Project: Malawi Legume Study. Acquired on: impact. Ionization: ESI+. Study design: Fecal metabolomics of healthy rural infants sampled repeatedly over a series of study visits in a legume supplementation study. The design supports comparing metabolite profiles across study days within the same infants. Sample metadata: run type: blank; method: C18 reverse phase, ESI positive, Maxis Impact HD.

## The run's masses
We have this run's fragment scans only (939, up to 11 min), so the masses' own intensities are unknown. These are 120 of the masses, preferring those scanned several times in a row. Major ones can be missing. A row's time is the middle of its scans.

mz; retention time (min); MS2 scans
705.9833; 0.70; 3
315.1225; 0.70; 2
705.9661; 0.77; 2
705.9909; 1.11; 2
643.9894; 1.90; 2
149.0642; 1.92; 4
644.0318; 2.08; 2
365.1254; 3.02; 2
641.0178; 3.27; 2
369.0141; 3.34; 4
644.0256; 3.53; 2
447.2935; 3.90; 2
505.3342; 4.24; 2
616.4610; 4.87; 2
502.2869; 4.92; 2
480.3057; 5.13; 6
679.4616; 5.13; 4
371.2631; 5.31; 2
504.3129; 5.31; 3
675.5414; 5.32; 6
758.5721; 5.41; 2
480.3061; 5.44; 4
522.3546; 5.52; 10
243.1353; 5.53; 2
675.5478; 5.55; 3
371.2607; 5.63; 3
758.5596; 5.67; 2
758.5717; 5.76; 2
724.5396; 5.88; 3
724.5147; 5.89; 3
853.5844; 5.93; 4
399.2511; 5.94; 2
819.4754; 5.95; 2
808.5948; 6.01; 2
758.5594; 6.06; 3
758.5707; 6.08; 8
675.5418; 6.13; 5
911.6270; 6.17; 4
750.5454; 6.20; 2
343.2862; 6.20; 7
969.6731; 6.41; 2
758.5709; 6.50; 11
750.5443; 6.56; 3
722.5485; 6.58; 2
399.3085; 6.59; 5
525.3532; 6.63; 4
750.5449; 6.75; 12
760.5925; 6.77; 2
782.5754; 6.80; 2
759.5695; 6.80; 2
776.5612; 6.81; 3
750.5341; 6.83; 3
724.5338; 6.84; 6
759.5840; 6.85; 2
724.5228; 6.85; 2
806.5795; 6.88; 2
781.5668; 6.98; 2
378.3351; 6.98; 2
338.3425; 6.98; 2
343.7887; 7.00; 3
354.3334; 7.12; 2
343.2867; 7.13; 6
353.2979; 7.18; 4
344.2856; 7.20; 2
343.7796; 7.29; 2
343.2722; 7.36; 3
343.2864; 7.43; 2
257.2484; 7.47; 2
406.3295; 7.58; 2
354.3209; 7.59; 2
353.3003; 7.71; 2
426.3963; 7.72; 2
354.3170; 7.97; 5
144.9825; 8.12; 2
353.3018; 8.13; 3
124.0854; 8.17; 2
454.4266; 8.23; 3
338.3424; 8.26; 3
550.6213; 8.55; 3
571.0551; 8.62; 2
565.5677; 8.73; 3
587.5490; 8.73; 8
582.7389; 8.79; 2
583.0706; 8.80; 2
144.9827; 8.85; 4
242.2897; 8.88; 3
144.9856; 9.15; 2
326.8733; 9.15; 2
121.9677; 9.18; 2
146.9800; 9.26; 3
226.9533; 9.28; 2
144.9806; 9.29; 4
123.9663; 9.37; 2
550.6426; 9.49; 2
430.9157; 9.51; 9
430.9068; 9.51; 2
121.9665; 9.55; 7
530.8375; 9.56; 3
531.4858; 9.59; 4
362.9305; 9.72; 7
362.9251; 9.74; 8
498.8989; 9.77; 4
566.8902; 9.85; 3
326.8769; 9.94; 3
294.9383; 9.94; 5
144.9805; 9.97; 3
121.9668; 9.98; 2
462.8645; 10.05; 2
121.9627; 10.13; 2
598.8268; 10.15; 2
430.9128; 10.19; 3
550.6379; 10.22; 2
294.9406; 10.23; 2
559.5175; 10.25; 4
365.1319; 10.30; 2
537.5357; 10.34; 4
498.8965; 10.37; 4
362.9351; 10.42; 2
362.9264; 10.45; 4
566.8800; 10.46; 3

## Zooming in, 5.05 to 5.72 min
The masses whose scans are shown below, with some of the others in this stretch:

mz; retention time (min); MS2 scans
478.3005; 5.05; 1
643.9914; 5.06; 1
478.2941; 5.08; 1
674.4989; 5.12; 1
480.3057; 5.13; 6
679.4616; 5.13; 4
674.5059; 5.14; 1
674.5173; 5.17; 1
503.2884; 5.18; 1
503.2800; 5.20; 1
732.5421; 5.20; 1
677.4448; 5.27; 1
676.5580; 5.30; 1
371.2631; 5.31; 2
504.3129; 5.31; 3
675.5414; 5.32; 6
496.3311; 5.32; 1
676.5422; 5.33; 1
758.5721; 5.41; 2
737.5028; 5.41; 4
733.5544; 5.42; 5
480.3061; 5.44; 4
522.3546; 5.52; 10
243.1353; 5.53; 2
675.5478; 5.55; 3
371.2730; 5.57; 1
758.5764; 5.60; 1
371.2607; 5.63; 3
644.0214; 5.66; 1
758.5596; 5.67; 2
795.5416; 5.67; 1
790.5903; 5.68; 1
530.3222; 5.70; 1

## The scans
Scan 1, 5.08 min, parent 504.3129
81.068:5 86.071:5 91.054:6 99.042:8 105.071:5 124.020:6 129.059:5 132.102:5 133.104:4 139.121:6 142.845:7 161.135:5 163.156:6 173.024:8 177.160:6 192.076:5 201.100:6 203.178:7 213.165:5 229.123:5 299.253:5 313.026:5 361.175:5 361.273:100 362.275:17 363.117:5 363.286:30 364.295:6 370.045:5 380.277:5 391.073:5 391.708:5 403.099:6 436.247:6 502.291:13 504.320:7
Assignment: Low-mass fragments fit 163.156 C6H19N4O+, 105.071 C8H9+. Formula: undetermined. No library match.

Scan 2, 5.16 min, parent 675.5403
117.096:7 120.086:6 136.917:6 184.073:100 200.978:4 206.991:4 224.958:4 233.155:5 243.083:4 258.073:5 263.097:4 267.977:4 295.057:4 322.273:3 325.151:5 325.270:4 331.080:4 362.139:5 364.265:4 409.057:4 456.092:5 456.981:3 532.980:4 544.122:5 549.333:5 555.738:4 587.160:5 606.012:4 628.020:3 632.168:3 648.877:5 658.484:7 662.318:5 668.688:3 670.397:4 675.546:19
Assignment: Level 3: SM 32:1;O2 | C37H75N2O6P | [M+H]+.
Peak assignments:
  m/z 675.546 precursor
  m/z 325.151 C12H26N2O6P+
  m/z 233.155 C15H21O2+
  m/z 184.073 C5H15NO4P+

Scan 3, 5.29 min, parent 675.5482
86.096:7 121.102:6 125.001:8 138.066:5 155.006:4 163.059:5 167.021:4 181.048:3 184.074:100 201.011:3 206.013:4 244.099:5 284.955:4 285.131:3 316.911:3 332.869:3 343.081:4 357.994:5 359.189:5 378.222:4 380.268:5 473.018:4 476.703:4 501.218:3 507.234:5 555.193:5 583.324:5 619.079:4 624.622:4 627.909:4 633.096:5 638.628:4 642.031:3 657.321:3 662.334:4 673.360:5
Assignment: C37H76N2O6P+; most likely C37H75N2O6P as [M+H]+. No structure assigned. Class: Sphingolipids.
Peak assignments:
  m/z 184.074 C5H15NO4P+
  m/z 125.001 C2H6O4P+
  m/z 121.102 C9H13+
  m/z 86.096 C5H12N+

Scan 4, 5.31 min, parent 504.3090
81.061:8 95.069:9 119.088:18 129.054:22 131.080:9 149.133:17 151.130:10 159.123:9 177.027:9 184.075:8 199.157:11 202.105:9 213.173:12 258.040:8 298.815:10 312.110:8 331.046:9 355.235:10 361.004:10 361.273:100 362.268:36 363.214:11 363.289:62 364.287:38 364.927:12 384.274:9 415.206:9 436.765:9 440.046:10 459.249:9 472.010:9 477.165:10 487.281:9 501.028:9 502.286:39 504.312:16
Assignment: Ion formula probably C25H47NO7P+. Class: Glycerophospholipids.
Peak assignments:
  m/z 504.312 precursor
  m/z 487.281 C25H44O7P+
  m/z 459.249 C23H40O7P+
  m/z 364.287 C22H38NO3+
  m/z 363.289 C23H39O3+
  m/z 362.268 C22H36NO3+
  m/z 361.273 C23H37O3+
  m/z 149.133 C11H17+
  m/z 129.054 C6H9O3+

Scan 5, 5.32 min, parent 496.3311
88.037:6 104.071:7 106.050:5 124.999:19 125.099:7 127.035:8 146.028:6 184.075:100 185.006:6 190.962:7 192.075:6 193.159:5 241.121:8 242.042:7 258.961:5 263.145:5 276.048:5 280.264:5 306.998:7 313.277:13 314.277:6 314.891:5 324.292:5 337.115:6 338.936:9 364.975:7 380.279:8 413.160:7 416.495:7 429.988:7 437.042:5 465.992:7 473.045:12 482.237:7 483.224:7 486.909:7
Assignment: Low-mass fragments fit 106.050 C3H8NO3+, 104.071 C4H10NO2+. Formula: undetermined. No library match.

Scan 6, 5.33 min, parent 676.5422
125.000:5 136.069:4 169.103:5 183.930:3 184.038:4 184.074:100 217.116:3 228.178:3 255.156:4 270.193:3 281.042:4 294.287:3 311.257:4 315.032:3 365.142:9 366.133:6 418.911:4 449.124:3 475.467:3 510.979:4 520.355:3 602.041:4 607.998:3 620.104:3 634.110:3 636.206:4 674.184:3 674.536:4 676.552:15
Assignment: Ion formula probably C37H76N2O6P+. What was isolated is the M+1 isotope of that ion.

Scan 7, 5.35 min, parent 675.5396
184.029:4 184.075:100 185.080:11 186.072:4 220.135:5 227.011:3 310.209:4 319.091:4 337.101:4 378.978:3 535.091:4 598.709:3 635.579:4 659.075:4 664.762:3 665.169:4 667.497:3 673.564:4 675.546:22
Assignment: Likely the lipid SM 32:1;O2 (C37H75N2O6P, [M+H]+).
Peak assignments:
  m/z 675.546 precursor
  m/z 220.135 C13H18NO2+

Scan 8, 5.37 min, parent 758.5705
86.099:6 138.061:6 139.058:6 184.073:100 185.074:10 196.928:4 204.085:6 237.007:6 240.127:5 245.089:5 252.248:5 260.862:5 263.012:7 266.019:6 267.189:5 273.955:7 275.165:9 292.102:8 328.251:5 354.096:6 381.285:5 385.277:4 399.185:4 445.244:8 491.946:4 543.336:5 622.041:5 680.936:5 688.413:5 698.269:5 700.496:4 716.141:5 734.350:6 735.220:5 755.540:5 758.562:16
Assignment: [M+H]+ of PC 34:2, C42H80NO8P (rule-based lipid annotation).
Peak assignments:
  m/z 758.562 precursor
  m/z 700.496 C38H71NO8P+
  m/z 328.251 C18H34NO4+
  m/z 275.165 C17H23O3+
  m/z 204.085 C8H14NO5+
  m/z 184.073 C5H15NO4P+

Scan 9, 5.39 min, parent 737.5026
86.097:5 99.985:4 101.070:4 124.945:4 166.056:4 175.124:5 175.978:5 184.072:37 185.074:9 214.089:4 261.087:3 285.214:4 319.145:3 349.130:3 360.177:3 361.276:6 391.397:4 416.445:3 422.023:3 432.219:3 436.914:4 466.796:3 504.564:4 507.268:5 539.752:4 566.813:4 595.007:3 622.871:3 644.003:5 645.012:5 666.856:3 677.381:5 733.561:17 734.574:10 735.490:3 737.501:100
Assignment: Low-mass fragments fit 101.070 C4H9N2O+, 86.097 C5H12N+. Formula: undetermined. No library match.

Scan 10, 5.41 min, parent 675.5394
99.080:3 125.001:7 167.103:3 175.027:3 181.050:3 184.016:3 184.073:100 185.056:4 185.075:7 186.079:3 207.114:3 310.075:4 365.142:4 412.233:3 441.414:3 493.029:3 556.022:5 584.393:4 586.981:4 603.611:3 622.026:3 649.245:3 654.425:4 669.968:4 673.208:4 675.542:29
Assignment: Likely the lipid SM 32:1;O2 (C37H75N2O6P, [M+H]+).
Peak assignments:
  m/z 675.542 precursor
  m/z 184.073 C5H15NO4P+

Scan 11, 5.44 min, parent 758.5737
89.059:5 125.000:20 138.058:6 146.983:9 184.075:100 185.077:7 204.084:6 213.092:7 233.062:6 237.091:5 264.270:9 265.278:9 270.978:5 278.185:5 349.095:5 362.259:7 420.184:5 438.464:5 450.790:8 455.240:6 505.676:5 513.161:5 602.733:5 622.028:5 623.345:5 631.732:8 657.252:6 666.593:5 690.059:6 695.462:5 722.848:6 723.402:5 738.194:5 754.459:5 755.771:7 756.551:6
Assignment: Likely the lipid PC 34:2 (C42H80NO8P, [M+H]+).
Peak assignments:
  m/z 438.464 C29H60NO+
  m/z 264.270 C18H34N+
  m/z 237.091 C16H13O2+
  m/z 233.062 C16H9O2+
  m/z 213.092 C14H13O2+
  m/z 125.000 C2H6O4P+

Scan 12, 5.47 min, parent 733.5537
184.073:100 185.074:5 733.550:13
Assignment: Ion formula probably C39H78N2O8P+.
Peak assignments:
  m/z 733.550 precursor
  m/z 184.073 C5H15NO4P+

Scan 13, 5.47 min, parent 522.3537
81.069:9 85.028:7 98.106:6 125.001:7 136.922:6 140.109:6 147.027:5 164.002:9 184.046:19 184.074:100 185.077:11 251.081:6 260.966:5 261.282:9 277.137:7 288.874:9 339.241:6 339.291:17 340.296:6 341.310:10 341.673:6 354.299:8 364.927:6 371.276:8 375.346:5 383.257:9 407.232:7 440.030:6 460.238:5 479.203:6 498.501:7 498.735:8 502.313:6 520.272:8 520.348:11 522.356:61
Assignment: Ion formula probably C26H53NO7P+. Class: Glycerophospholipids.
Peak assignments:
  m/z 522.356 precursor
  m/z 383.257 C18H40O6P+
  m/z 375.346 C22H47O4+
  m/z 354.299 C21H40NO3+
  m/z 339.291 C21H39O3+
  m/z 184.074 C5H15NO4P+
  m/z 125.001 C2H6O4P+
  m/z 85.028 C4H5O2+
  m/z 81.069 C6H9+

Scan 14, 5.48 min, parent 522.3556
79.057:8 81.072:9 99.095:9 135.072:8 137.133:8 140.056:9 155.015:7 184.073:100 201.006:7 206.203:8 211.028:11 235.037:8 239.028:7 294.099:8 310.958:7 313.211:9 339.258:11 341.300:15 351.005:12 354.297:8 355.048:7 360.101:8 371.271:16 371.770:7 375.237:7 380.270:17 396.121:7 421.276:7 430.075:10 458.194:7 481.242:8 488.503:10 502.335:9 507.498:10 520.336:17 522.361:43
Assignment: Ion formula probably C26H53NO7P+.
Peak assignments:
  m/z 522.361 precursor
  m/z 371.271 C21H40O3P+
  m/z 184.073 C5H15NO4P+
  m/z 137.133 C10H17+

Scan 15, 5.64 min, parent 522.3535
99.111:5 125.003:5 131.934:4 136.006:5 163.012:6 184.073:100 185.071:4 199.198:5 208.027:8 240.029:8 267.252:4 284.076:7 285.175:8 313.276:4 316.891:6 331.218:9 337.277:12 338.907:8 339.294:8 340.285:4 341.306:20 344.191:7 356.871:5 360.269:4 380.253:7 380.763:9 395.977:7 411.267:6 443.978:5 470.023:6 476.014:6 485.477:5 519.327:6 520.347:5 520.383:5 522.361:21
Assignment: Ion formula probably C26H53NO7P+. Class: Glycerophospholipids.
Peak assignments:
  m/z 522.361 precursor
  m/z 411.267 C23H40O4P+
  m/z 380.253 C18H39NO5P+
  m/z 360.269 C19H39NO3P+
  m/z 341.306 C21H41O3+
  m/z 340.285 C20H38NO3+
  m/z 313.276 C19H37O3+
  m/z 184.073 C5H15NO4P+

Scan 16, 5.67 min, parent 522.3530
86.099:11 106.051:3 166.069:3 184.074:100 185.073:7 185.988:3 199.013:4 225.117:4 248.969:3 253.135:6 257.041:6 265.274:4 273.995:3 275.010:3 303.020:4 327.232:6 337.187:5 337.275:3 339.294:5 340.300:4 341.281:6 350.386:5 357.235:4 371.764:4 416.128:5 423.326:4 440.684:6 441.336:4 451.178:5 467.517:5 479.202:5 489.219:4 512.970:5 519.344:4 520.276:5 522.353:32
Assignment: Ion formula probably C26H53NO7P+. Class: Glycerophospholipids.
Peak assignments:
  m/z 522.353 precursor
  m/z 327.232 C15H36O5P+
  m/z 184.074 C5H15NO4P+

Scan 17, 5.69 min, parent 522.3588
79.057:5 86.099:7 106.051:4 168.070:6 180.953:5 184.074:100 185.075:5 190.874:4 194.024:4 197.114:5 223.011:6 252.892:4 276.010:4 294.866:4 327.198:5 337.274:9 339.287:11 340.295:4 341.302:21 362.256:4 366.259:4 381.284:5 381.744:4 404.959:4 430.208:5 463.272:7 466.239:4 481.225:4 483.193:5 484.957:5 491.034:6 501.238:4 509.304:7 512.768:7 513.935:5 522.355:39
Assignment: Ion formula probably C26H53NO7P+. Class: Glycerophospholipids.
Peak assignments:
  m/z 522.355 precursor
  m/z 339.287 C21H39O3+
  m/z 337.274 C21H37O3+
  m/z 184.074 C5H15NO4P+
  m/z 180.953 C3H2O7P+
  m/z 106.051 C3H8NO3+

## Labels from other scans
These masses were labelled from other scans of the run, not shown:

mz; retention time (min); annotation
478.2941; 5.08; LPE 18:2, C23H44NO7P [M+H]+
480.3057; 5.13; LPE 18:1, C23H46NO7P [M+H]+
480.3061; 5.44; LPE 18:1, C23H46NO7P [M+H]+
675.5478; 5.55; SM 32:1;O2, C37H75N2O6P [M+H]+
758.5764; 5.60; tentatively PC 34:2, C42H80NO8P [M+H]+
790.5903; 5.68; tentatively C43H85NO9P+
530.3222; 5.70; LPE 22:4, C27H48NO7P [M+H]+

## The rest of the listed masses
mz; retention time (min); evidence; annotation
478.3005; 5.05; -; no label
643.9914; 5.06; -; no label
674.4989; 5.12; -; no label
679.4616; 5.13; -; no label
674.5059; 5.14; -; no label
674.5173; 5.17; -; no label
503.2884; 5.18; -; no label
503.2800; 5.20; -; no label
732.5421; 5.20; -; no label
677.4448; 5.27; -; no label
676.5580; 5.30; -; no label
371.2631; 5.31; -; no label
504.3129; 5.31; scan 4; tentatively C25H47NO7P+
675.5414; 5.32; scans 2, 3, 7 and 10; SM 32:1;O2, C37H75N2O6P [M+H]+
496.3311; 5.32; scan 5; no label
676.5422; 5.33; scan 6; perhaps an isotope peak of C37H76N2O6P+
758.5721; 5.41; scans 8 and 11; PC 34:2, C42H80NO8P [M+H]+
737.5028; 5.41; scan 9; no label
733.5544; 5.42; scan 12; tentatively C39H78N2O8P+
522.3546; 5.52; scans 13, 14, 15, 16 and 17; tentatively C26H53NO7P+
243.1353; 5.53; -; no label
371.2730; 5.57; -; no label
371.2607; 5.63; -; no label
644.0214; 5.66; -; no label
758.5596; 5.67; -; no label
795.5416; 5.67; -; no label